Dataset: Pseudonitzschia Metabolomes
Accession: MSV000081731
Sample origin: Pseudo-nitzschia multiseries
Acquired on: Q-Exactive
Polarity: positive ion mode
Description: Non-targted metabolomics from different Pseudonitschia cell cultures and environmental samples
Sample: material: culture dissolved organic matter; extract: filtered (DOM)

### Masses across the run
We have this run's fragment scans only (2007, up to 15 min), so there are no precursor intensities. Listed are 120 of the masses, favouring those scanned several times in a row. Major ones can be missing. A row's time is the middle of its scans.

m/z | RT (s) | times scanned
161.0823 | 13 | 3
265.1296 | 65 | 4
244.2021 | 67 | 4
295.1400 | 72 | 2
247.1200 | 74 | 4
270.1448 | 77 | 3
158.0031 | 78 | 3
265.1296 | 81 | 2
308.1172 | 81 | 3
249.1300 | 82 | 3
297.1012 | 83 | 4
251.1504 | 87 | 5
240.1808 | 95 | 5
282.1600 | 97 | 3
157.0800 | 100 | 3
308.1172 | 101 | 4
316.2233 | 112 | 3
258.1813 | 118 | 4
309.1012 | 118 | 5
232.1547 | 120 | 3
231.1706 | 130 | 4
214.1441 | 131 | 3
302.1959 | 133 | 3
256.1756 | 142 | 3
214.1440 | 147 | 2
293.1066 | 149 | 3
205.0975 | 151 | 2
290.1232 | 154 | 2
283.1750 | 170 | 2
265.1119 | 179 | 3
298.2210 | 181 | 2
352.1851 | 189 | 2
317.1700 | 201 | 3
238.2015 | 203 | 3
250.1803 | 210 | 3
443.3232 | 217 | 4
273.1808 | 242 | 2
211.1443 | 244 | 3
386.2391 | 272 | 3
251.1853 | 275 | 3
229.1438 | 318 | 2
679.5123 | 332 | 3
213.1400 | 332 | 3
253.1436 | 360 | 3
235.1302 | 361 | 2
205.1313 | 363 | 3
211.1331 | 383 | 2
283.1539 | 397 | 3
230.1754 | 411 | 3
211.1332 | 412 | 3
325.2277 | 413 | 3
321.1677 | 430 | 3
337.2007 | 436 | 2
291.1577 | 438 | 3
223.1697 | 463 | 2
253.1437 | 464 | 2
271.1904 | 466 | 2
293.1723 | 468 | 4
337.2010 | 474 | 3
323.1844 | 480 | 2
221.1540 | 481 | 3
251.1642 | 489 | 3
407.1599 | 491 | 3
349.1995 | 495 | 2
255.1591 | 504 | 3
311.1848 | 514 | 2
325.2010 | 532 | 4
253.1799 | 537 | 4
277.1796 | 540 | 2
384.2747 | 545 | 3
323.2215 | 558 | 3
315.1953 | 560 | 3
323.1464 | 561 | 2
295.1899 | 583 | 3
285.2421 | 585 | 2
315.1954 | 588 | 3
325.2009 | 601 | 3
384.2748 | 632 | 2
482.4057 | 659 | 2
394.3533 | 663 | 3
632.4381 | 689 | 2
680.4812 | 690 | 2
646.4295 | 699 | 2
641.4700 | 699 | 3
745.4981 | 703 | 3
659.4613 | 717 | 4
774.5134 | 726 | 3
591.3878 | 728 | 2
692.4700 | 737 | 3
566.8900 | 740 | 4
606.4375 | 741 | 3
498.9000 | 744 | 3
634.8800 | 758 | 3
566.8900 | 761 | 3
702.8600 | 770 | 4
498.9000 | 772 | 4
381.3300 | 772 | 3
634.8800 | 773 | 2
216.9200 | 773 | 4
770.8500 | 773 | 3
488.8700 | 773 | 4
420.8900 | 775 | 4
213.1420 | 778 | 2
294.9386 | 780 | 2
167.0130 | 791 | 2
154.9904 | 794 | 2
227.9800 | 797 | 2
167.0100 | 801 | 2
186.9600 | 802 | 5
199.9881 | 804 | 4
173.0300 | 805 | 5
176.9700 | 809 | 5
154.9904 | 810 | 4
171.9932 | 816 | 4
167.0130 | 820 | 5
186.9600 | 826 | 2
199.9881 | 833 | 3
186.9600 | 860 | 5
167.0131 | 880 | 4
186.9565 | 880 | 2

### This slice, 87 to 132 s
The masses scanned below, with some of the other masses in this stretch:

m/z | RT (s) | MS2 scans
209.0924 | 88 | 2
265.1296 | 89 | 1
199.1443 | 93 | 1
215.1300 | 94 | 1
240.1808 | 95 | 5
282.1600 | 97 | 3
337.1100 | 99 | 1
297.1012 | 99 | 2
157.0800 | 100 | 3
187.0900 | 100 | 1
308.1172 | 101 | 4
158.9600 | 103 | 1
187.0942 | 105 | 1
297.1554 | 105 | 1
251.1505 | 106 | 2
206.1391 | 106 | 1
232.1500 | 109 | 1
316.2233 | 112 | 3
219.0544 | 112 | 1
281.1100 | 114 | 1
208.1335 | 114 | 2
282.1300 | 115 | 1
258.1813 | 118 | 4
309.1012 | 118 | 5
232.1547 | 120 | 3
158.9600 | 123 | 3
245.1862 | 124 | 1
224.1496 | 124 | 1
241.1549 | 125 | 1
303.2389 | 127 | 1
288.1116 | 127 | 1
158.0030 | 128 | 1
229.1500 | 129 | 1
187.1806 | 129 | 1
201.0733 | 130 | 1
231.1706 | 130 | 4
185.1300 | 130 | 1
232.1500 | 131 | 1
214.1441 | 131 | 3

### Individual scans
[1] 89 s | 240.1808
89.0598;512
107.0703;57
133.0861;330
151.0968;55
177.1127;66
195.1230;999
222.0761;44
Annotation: [M+NH4]+ of C10H22O5, probably 3,6,9,12-Tetraoxatetradecan-1-ol, CCOCCOCCOCCOCCO. Class: Organooxygen compounds.
Possible structures for C10H22O5 [M+NH4]+ (probability): 3,6,9,12-Tetraoxatetradecan-1-ol, CCOCCOCCOCCOCCO: 73%; other: 27%
Assigned peaks: 89.0598 = C4H9O2+; 107.0703 = C4H11O3+ (piece *OCCOCCO); 151.0968 = C6H15O4+ (piece *OCCOCCOCCO); 177.1127 = C8H17O4+; 195.1230 = C8H19O5+ (C2H7N lost)

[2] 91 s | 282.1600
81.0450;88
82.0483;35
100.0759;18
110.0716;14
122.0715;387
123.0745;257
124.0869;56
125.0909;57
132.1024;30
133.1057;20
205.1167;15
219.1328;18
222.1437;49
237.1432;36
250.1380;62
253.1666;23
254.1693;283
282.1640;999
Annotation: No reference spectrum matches. No confident formula. Fragments with one fitting formula: 132.1024 C6H14NO2+, 124.0869 C6H10N3+, 122.0715 C6H8N3+, 81.0450 C4H5N2+.

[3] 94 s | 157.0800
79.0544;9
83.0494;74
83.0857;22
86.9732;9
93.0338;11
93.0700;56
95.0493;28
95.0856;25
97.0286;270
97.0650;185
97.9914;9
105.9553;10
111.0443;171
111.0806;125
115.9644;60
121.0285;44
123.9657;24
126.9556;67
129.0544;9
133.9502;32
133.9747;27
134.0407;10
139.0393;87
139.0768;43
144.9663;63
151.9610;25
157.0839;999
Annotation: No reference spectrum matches. No confident formula. Fragments with one fitting formula: 95.0856 C7H11+, 93.0700 C7H9+, 83.0857 C6H11+.

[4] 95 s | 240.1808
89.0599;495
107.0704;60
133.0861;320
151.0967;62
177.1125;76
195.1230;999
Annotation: [M+NH4]+ of C10H22O5, probably 3,6,9,12-Tetraoxatetradecan-1-ol, CCOCCOCCOCCOCCO. Class: Organooxygen compounds.
Possible structures for C10H22O5 [M+NH4]+ (probability): 3,6,9,12-Tetraoxatetradecan-1-ol, CCOCCOCCOCCOCCO: 73%; other: 27%
Assigned peaks: 89.0599 = C4H9O2+; 107.0704 = C4H11O3+ (piece *OCCOCCO); 151.0967 = C6H15O4+ (piece *OCCOCCOCCO); 177.1125 = C8H17O4+; 195.1230 = C8H19O5+ (C2H7N lost)

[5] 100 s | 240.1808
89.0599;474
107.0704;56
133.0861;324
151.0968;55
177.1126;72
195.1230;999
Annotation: [M+NH4]+ of C10H22O5, probably 3,6,9,12-Tetraoxatetradecan-1-ol, CCOCCOCCOCCOCCO. Class: Organooxygen compounds.
Possible structures for C10H22O5 [M+NH4]+ (probability): 3,6,9,12-Tetraoxatetradecan-1-ol, CCOCCOCCOCCOCCO: 73%; other: 27%
Assigned peaks: 89.0599 = C4H9O2+; 107.0704 = C4H11O3+ (piece *OCCOCCO); 151.0968 = C6H15O4+ (piece *OCCOCCOCCO); 177.1126 = C8H17O4+; 195.1230 = C8H19O5+ (C2H7N lost)

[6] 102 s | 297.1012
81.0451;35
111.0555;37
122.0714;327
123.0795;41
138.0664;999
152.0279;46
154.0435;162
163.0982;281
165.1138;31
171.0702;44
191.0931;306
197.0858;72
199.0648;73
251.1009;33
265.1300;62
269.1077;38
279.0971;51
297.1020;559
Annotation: Tentative composition C12H17N4O3S+. This scan alone may not settle the call.
Assigned peaks: 122.0714 = C6H8N3+; 138.0664 = C6H8N3O+; 152.0279 = C6H6N3S+; 154.0435 = C6H8N3S+; 163.0982 = C8H11N4+; 171.0702 = C6H11N4S+; 191.0931 = C9H11N4O+; 197.0858 = C8H13N4S+; 199.0648 = C7H11N4OS+ (C5H6O2 lost); 265.1300 = C12H17N4O3+ (S lost); 297.1020 = C12H17N4O3S+ (precursor)

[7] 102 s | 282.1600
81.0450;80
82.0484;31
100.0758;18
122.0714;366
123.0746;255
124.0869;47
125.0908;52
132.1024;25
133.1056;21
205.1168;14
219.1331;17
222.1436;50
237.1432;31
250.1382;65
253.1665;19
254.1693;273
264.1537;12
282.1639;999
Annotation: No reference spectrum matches. No confident formula. Fragments with one fitting formula: 132.1024 C6H14NO2+, 124.0869 C6H10N3+, 122.0714 C6H8N3+, 100.0758 C5H10NO+, 81.0450 C4H5N2+.

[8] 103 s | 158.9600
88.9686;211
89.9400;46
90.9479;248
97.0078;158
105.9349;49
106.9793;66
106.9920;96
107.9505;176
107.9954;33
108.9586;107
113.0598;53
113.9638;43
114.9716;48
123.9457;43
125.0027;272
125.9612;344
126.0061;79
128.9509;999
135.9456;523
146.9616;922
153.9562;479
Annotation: Likely inorganic or metal-containing ion.

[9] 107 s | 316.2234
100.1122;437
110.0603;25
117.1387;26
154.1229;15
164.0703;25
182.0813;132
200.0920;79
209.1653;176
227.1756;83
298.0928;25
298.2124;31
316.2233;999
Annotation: Tentative composition C15H30N3O4+.
Assigned peaks: 100.1122 = C6H14N+; 110.0603 = C6H8NO+; 117.1387 = C6H17N2+; 164.0703 = C9H10NO2+; 200.0920 = C9H14NO4+; 209.1653 = C12H21N2O+; 227.1756 = C12H23N2O2+ (C3H7NO2 lost); 298.2124 = C15H28N3O3+ (H2O lost); 316.2233 = C15H30N3O4+ (precursor)

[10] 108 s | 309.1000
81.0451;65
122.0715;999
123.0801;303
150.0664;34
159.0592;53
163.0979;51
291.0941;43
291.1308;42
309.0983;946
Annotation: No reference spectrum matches. No confident formula. Fragments with one fitting formula: 163.0979 C8H11N4+, 122.0715 C6H8N3+, 81.0451 C4H5N2+.

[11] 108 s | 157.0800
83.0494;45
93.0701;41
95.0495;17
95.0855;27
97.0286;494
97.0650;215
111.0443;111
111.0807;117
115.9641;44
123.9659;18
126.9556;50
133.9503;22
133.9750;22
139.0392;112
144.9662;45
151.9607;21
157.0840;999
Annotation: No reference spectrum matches. No confident formula. Fragments with one fitting formula: 95.0855 C7H11+, 93.0701 C7H9+.

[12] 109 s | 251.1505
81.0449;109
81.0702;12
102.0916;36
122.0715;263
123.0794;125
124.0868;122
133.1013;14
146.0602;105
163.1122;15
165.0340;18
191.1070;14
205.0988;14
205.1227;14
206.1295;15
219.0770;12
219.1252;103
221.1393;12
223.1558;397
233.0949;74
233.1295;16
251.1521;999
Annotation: C12H19N4O2+; most likely C12H18N4O2 as [M+H]+. No structure assigned. Class: Diazines.
Possible structures for C12H18N4O2 [M+H]+ (probability): CC(=CCCO)N(C=O)Cc1cnc(C)nc1N: 15%; CCC(=O)C(C)N(C=O)Cc1cnc(C)nc1N (in silico): 6%; other: 79%
Assigned peaks: 81.0449 = C4H5N2+; 102.0916 = C5H12NO+; 122.0715 = C6H8N3+; 123.0794 = C6H9N3+•; 124.0868 = C6H10N3+; 146.0602 = C9H8NO+; 219.1252 = C11H15N4O+ (CH4O lost); 223.1558 = C11H19N4O+ (CO lost); 251.1521 = C12H19N4O2+ (precursor)

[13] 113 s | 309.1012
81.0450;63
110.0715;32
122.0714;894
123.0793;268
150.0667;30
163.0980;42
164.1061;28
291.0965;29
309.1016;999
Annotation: [M+H]+ of C13H16N4O3S; best candidate, uncertain: cycotiamine, CC(=C1CCOC(=O)S1)N(C=O)Cc1cnc(C)nc1N.
Possible structures for C13H16N4O3S [M+H]+ (probability): cycotiamine, CC(=C1CCOC(=O)S1)N(C=O)Cc1cnc(C)nc1N: 53%; other: 47%
Assigned peaks: 81.0450 = C4H5N2+; 122.0714 = C6H8N3+; 123.0793 = C6H9N3+•; 163.0980 = C8H11N4+; 309.1016 = C13H17N4O3S+ (precursor)

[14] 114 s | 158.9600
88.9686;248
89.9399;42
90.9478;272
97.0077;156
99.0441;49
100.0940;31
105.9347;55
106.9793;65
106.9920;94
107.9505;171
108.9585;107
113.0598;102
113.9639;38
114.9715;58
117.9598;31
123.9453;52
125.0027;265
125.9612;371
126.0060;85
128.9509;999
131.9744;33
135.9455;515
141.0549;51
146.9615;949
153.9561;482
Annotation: Likely inorganic or metal-containing ion.

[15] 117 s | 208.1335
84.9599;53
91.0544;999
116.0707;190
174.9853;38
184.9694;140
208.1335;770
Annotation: Composition C12H18NO2+; not identified further.
Assigned peaks: 91.0544 = C7H7+; 116.0707 = C5H10NO2+ (C7H8 lost); 208.1335 = C12H18NO2+ (precursor)

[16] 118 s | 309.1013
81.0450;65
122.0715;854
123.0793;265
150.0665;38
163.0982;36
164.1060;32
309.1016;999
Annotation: [M+H]+ of C13H16N4O3S; best candidate, uncertain: cycotiamine, CC(=C1CCOC(=O)S1)N(C=O)Cc1cnc(C)nc1N.
Possible structures for C13H16N4O3S [M+H]+ (probability): cycotiamine, CC(=C1CCOC(=O)S1)N(C=O)Cc1cnc(C)nc1N: 53%; other: 47%
Assigned peaks: 81.0450 = C4H5N2+; 122.0715 = C6H8N3+; 123.0793 = C6H9N3+•; 150.0665 = C7H8N3O+; 163.0982 = C8H11N4+; 309.1016 = C13H17N4O3S+ (precursor)

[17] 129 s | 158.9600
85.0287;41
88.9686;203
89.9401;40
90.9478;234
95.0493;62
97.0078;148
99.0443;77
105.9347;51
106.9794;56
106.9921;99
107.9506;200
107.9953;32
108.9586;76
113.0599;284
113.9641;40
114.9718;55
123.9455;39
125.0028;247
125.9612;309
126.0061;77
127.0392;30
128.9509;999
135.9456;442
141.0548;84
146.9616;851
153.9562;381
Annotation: Likely inorganic or metal-containing ion.

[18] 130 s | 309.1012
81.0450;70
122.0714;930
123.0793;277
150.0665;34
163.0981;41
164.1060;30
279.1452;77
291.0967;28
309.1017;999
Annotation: [M+H]+ of C13H16N4O3S; best candidate, uncertain: cycotiamine, CC(=C1CCOC(=O)S1)N(C=O)Cc1cnc(C)nc1N.
Possible structures for C13H16N4O3S [M+H]+ (probability): cycotiamine, CC(=C1CCOC(=O)S1)N(C=O)Cc1cnc(C)nc1N: 53%; other: 47%
Assigned peaks: 81.0450 = C4H5N2+; 122.0714 = C6H8N3+; 123.0793 = C6H9N3+•; 163.0981 = C8H11N4+; 309.1017 = C13H17N4O3S+ (precursor)

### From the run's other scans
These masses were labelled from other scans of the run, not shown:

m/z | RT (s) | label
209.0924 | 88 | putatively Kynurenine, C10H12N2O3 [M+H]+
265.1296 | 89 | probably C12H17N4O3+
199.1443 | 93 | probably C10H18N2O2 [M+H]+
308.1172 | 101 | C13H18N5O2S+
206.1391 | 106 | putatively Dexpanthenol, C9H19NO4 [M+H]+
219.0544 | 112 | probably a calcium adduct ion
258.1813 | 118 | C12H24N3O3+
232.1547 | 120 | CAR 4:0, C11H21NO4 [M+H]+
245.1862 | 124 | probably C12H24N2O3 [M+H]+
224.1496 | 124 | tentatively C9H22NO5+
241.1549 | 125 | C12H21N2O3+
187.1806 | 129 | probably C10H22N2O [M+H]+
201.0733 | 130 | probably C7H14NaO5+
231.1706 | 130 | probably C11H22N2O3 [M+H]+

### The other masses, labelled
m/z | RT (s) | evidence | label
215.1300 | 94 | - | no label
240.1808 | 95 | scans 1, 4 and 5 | likely 3,6,9,12-Tetraoxatetradecan-1-ol, C10H22O5 [M+NH4]+, usually a lab contaminant
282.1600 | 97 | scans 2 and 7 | no label
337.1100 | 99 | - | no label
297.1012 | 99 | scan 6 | tentatively C12H17N4O3S+
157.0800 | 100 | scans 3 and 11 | no label
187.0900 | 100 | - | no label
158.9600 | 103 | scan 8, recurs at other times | probably an inorganic or metal-containing ion (perhaps background, or a peak's tail)
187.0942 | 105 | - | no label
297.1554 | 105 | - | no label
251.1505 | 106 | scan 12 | probably C12H18N4O2 [M+H]+
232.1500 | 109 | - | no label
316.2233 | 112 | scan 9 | tentatively C15H30N3O4+
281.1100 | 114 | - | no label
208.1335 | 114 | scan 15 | C12H18NO2+
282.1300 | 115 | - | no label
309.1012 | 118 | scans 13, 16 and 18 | tentatively cycotiamine, C13H16N4O3S [M+H]+
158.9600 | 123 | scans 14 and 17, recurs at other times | probably an inorganic or metal-containing ion (perhaps background, or a peak's tail)
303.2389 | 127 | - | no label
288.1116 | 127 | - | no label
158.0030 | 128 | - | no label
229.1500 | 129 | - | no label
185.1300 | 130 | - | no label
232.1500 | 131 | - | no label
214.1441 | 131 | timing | probably [M+H-NH3]+ of the molecule that gives 231.1706 (C11H22N2O3)

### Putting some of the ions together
- At 130 s, 2 masses probably come from one molecule, C11H22N2O3: 231.1706 [M+H]+ and 214.1441 [M+H-NH3]+.